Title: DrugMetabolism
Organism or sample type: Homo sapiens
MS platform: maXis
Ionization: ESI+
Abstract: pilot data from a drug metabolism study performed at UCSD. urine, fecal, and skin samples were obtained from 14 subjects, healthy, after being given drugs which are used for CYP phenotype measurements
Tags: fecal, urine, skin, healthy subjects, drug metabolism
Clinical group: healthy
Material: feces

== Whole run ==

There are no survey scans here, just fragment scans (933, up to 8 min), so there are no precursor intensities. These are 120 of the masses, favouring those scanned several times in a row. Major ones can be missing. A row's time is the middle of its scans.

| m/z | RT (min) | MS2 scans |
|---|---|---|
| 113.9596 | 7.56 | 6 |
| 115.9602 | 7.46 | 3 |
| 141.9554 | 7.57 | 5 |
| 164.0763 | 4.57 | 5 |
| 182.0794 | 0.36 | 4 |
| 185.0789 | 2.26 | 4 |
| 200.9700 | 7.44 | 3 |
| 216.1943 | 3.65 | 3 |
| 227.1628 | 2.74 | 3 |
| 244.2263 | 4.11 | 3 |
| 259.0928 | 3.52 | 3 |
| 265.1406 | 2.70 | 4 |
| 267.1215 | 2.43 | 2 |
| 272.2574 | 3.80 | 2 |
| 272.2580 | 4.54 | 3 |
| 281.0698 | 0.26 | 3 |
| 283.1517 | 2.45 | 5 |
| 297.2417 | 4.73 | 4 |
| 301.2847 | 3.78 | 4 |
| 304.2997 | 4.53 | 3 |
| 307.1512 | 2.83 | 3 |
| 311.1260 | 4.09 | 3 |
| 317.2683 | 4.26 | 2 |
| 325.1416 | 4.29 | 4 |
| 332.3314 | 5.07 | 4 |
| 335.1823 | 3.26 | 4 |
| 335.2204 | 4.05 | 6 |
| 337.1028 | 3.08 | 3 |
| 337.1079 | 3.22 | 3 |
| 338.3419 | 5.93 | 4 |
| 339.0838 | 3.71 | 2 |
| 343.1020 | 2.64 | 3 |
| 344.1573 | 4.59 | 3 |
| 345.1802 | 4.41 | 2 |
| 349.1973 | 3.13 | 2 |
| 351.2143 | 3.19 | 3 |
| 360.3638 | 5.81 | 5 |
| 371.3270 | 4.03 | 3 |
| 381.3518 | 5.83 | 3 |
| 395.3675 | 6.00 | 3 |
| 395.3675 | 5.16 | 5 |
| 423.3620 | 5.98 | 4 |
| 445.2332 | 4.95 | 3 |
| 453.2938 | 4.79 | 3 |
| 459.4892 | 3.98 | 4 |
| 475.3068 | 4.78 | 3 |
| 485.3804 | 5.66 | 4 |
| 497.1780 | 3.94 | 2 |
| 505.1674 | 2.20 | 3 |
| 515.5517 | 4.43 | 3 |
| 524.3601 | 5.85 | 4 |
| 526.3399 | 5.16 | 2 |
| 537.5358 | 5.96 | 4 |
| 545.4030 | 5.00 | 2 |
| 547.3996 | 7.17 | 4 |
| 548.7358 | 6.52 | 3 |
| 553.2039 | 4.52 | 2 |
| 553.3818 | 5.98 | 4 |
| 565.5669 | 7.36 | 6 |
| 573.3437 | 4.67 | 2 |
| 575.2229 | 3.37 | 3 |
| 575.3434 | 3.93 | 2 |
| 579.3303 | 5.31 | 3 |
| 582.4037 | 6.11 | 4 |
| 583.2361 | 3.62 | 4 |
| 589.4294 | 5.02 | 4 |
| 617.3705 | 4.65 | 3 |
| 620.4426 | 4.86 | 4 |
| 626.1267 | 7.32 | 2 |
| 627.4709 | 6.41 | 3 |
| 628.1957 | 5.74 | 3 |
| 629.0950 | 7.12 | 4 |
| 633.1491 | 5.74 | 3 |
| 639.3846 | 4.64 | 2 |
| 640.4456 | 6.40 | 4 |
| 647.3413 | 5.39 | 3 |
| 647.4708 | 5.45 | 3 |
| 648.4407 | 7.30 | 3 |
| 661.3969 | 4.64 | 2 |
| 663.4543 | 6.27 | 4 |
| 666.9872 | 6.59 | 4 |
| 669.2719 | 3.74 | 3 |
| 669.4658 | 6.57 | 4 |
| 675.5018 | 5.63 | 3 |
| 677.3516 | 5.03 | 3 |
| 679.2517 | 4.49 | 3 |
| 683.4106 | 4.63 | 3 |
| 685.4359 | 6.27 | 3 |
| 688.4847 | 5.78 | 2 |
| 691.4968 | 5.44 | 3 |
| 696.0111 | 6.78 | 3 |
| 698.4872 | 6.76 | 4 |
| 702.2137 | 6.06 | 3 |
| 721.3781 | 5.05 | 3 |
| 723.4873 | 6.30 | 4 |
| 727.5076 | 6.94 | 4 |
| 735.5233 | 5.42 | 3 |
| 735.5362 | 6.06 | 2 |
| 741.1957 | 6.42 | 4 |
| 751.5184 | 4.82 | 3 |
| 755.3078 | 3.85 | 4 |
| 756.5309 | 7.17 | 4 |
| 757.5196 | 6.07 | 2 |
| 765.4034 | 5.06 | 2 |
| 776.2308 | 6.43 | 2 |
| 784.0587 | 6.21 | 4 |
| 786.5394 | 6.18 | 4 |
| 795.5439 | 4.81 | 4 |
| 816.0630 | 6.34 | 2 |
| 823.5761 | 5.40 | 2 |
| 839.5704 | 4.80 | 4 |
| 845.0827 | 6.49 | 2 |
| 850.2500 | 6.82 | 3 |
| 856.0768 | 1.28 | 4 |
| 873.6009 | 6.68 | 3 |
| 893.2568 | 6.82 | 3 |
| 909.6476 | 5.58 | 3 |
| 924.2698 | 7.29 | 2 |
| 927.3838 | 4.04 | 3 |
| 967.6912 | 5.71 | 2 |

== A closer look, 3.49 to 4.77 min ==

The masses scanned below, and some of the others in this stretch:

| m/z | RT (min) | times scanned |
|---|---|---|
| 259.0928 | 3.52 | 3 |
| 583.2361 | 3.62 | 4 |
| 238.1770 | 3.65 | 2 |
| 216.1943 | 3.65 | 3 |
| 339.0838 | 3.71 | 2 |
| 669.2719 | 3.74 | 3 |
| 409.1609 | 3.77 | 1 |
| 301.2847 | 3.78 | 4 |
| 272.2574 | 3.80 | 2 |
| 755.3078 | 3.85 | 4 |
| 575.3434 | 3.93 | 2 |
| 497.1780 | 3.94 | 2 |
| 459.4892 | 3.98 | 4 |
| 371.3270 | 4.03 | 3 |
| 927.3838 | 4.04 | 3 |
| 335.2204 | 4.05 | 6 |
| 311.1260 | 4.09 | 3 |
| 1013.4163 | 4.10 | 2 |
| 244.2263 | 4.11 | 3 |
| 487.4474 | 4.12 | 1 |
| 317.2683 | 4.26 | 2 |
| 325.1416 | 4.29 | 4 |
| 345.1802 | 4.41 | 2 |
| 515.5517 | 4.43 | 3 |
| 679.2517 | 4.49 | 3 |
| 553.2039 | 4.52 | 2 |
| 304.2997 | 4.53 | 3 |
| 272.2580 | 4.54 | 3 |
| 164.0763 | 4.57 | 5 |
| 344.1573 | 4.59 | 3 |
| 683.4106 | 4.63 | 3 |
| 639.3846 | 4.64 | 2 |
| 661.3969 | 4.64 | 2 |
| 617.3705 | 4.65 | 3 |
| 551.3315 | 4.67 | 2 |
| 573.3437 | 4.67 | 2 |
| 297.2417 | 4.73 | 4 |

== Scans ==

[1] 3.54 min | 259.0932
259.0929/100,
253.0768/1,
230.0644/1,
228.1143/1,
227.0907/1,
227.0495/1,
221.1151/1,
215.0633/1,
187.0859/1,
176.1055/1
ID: Best ion formula, uncertain: C13H16NaO4+. This scan alone may not settle the call.

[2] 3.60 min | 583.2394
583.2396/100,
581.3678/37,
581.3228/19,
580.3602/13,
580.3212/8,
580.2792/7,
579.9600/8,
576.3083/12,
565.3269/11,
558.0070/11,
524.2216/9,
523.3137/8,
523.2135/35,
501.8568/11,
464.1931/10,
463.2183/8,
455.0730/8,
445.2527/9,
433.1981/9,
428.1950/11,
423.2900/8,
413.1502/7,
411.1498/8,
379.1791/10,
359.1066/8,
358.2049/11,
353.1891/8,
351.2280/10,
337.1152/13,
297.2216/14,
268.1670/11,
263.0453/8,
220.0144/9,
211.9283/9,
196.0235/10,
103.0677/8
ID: Best ion formula, uncertain: C26H40NaO13+. This scan alone may not settle the call.

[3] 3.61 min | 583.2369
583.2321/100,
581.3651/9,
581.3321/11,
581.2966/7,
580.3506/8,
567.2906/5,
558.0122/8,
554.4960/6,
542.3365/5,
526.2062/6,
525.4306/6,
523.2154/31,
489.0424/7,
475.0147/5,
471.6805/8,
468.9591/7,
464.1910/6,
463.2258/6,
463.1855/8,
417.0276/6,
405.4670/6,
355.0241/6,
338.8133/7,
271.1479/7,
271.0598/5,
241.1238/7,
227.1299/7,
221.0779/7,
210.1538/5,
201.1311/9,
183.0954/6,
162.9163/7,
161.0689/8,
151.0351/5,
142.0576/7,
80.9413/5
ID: Best ion formula, uncertain: C26H40NaO13+. This scan alone may not settle the call.

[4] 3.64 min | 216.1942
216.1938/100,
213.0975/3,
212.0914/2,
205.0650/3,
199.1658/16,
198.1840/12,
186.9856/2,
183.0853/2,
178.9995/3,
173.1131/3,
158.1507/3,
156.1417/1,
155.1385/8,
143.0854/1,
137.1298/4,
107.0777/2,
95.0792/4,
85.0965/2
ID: Best ion formula, uncertain: C12H26NO2+. This scan alone may not settle the call.

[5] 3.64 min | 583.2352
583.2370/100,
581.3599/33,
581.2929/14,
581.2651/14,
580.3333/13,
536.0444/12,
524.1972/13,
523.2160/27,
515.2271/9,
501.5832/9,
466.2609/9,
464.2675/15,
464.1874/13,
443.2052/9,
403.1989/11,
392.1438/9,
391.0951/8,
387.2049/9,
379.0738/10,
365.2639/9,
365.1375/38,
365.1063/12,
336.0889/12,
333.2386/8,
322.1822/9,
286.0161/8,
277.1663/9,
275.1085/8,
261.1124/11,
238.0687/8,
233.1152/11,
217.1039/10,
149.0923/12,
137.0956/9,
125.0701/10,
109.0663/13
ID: Best ion formula, uncertain: C26H40NaO13+. This scan alone may not settle the call. Confidence 0.77.
Peaks: 137.0956 C9H13O+; 149.0923 C8H14NaO+; 261.1124 C15H17O4+; 277.1663 C13H25O6+; 365.1375 C13H26NaO10+; 391.0951 C17H20NaO9+; 583.2370 C26H40NaO13+ precursor

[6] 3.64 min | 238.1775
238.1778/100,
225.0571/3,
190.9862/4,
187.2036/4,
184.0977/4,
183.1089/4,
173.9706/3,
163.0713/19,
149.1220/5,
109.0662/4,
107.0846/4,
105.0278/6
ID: Best ion formula, uncertain: C12H25NNaO2+. This ion alone may not settle the call.

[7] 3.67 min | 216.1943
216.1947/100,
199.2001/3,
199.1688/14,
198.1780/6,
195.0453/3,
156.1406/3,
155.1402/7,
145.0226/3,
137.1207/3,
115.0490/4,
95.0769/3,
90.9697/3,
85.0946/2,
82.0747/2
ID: Best ion formula, uncertain: C12H26NO2+. This scan alone may not settle the call.

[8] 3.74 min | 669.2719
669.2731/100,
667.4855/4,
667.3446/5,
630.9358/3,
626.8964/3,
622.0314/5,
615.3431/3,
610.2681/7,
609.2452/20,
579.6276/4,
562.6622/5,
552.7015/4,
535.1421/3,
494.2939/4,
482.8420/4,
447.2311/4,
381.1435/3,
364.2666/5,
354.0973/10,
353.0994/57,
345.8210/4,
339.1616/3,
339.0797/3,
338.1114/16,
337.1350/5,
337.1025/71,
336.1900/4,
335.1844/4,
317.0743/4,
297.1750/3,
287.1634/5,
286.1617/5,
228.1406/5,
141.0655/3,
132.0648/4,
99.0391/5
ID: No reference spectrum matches. No confident formula. Neutral losses: C2H4O2 to 609.2452. By mass alone: 132.0648 C5H10NO3+.

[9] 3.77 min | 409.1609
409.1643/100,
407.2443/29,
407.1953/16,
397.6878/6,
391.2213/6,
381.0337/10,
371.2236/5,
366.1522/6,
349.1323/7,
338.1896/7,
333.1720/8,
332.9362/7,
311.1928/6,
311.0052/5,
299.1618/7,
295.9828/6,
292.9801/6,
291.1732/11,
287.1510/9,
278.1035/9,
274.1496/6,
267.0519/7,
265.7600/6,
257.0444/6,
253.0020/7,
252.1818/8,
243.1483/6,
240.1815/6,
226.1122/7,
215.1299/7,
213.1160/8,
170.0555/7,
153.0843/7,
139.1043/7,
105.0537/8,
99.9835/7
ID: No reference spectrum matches. No confident formula. Neutral losses: HNCO to 366.1522. By mass alone: 105.0537 C4H9O3+.

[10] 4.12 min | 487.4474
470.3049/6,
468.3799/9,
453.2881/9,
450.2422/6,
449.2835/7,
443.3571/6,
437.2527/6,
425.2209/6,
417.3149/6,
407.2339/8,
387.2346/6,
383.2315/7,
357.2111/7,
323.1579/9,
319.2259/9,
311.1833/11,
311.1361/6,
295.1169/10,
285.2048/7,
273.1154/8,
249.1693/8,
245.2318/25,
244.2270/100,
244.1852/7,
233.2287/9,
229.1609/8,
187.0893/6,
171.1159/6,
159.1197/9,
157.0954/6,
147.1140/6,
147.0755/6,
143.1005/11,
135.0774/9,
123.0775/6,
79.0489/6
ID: [2M+H]+ of C14H29NO2; a weak lead is N-lauroylethanolamine, CCCCCCCCCCCC(=O)NCCO or something close to it. This ion alone may not settle the call. Confidence 0.54.
Peaks: 123.0775 C3H11N2O3+; 135.0774 C4H11N2O3+; 147.0755 C5H11N2O3+; 157.0954 C7H13N2O2+; 171.1159 C13H15+; 244.2270 C14H30NO2+

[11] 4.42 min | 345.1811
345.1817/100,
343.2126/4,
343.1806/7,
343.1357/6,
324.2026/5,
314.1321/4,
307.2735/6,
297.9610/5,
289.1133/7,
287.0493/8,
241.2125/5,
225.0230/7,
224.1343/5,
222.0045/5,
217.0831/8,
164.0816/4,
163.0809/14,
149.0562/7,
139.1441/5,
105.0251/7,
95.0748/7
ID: Best ion formula, uncertain: C19H25N2O4+. This scan alone may not settle the call.

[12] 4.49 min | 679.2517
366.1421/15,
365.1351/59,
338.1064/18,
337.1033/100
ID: Best ion formula, uncertain: C38H40NaO10+. This ion alone may not settle the call. Confidence 0.56.

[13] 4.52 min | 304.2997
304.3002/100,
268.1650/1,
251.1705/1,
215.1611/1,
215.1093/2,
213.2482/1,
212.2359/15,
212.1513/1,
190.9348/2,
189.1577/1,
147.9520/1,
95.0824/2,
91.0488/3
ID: [M]+ of C21H38N; a weak lead is Benzododecinium, CCCCCCCCCCCC[N+](C)(C)Cc1ccccc1 or something close to it. Confidence 0.67. Likely class: Benzene and substituted derivatives.
Peaks: 212.2359 C14H30N+ loss of C7H8; 304.3002 C21H38N+ precursor

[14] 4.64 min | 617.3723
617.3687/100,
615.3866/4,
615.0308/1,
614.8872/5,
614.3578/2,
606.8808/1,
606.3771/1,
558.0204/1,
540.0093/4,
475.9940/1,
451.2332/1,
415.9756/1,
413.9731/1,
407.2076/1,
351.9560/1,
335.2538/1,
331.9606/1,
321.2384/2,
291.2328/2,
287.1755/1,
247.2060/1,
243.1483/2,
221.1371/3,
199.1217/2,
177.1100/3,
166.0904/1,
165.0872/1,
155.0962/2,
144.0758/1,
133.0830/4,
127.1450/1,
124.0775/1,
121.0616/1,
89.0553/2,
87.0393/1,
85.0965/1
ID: Best ion formula, uncertain: C28H57O14+. This scan alone may not settle the call.

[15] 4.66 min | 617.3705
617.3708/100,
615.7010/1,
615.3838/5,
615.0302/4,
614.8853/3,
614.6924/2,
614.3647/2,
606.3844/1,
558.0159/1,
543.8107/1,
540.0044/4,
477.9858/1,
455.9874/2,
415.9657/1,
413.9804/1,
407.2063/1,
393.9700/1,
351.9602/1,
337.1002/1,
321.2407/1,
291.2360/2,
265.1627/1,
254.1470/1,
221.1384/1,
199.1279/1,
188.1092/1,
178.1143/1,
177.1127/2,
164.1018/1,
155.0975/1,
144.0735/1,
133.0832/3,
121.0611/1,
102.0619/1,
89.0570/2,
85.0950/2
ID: Best ion formula, uncertain: C28H57O14+. This scan alone may not settle the call.

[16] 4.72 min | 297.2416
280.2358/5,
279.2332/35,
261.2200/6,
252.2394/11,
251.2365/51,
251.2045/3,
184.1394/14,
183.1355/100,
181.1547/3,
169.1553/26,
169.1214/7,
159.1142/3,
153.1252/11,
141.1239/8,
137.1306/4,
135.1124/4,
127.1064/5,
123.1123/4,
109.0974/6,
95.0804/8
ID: Ion C18H33O3+, likely [M+H]+ of C18H32O3; structure open. Confidence 0.89.
Peaks: 153.1252 C10H17O+; 169.1214 C10H17O2+; 183.1355 C11H19O2+; 251.2365 C17H31O+ loss of CH2O2; 261.2200 C18H29O+ loss of 2 H2O; 279.2332 C18H31O2+ loss of H2O

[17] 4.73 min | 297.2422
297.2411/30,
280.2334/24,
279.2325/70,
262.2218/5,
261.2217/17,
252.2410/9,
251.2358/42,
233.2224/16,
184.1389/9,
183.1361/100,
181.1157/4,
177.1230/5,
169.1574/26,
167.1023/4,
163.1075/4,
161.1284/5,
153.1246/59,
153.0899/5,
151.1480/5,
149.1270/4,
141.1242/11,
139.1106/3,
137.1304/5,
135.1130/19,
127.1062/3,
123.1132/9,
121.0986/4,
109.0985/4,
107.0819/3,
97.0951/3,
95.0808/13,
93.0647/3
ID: Ion C18H33O3+, likely [M+H]+ of C18H32O3; structure open. Confidence 0.85.
Peaks: 137.1304 C10H17+; 151.1480 C11H19+; 153.0899 C9H13O2+; 169.1574 C11H21O+; 183.1361 C11H19O2+; 251.2358 C17H31O+ loss of CH2O2; 261.2217 C18H29O+ loss of 2 H2O; 279.2325 C18H31O2+ loss of H2O; 297.2411 C18H33O3+ precursor

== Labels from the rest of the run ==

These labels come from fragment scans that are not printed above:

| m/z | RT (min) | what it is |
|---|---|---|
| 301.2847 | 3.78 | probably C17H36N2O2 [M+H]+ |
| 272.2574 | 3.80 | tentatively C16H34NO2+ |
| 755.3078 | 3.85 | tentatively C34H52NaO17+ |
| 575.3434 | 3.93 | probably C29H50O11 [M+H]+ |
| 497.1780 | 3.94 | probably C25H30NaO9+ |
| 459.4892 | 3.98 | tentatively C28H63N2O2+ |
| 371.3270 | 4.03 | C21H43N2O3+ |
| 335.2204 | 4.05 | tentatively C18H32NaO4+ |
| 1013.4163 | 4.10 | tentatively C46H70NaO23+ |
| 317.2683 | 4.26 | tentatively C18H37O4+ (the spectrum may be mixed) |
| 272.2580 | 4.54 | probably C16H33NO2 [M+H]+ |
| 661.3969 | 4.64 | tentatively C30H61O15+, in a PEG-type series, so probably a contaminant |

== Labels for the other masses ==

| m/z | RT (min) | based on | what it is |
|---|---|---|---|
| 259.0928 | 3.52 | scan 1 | tentatively C13H16NaO4+ |
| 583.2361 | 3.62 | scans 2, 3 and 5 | tentatively C26H40NaO13+ |
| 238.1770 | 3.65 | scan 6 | tentatively C12H25NNaO2+ |
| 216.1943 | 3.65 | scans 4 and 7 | tentatively C12H26NO2+ |
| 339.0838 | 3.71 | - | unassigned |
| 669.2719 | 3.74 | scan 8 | unassigned |
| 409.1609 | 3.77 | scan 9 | unassigned |
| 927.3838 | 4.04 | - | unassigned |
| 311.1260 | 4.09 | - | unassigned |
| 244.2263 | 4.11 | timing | probably [M+H]+ of the molecule that gives 487.4474 (tentatively N-lauroylethanolamine or an isomer) |
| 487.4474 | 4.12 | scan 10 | tentatively N-lauroylethanolamine or an isomer, C14H29NO2 [2M+H]+ |
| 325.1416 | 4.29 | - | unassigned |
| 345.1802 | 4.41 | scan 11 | tentatively C19H25N2O4+ |
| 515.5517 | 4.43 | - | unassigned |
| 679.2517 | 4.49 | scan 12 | tentatively C38H40NaO10+ |
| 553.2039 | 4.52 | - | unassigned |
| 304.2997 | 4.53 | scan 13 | tentatively Benzododecinium or an isomer, C21H38N [M]+, usually a lab contaminant |
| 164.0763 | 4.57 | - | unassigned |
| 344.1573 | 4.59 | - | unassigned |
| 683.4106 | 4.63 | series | likely a PEG-type polymer or detergent, one of a series 44.026 Da apart in neutral mass |
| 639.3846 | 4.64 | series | likely a PEG-type polymer or detergent, one of a series 44.026 Da apart in neutral mass |
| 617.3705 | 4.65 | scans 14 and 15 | tentatively C28H57O14+, in a PEG-type series, so probably a contaminant |
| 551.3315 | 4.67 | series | likely a PEG-type polymer or detergent, one of a series 44.026 Da apart in neutral mass |
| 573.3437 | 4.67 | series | likely a PEG-type polymer or detergent, one of a series 44.026 Da apart in neutral mass |
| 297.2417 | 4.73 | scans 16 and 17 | probably C18H32O3 [M+H]+ |

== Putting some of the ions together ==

- At 4.12 min, 2 masses probably come from one molecule, tentatively N-lauroylethanolamine or an isomer (C14H29NO2): 487.4474 [2M+H]+ and 244.2263 [M+H]+.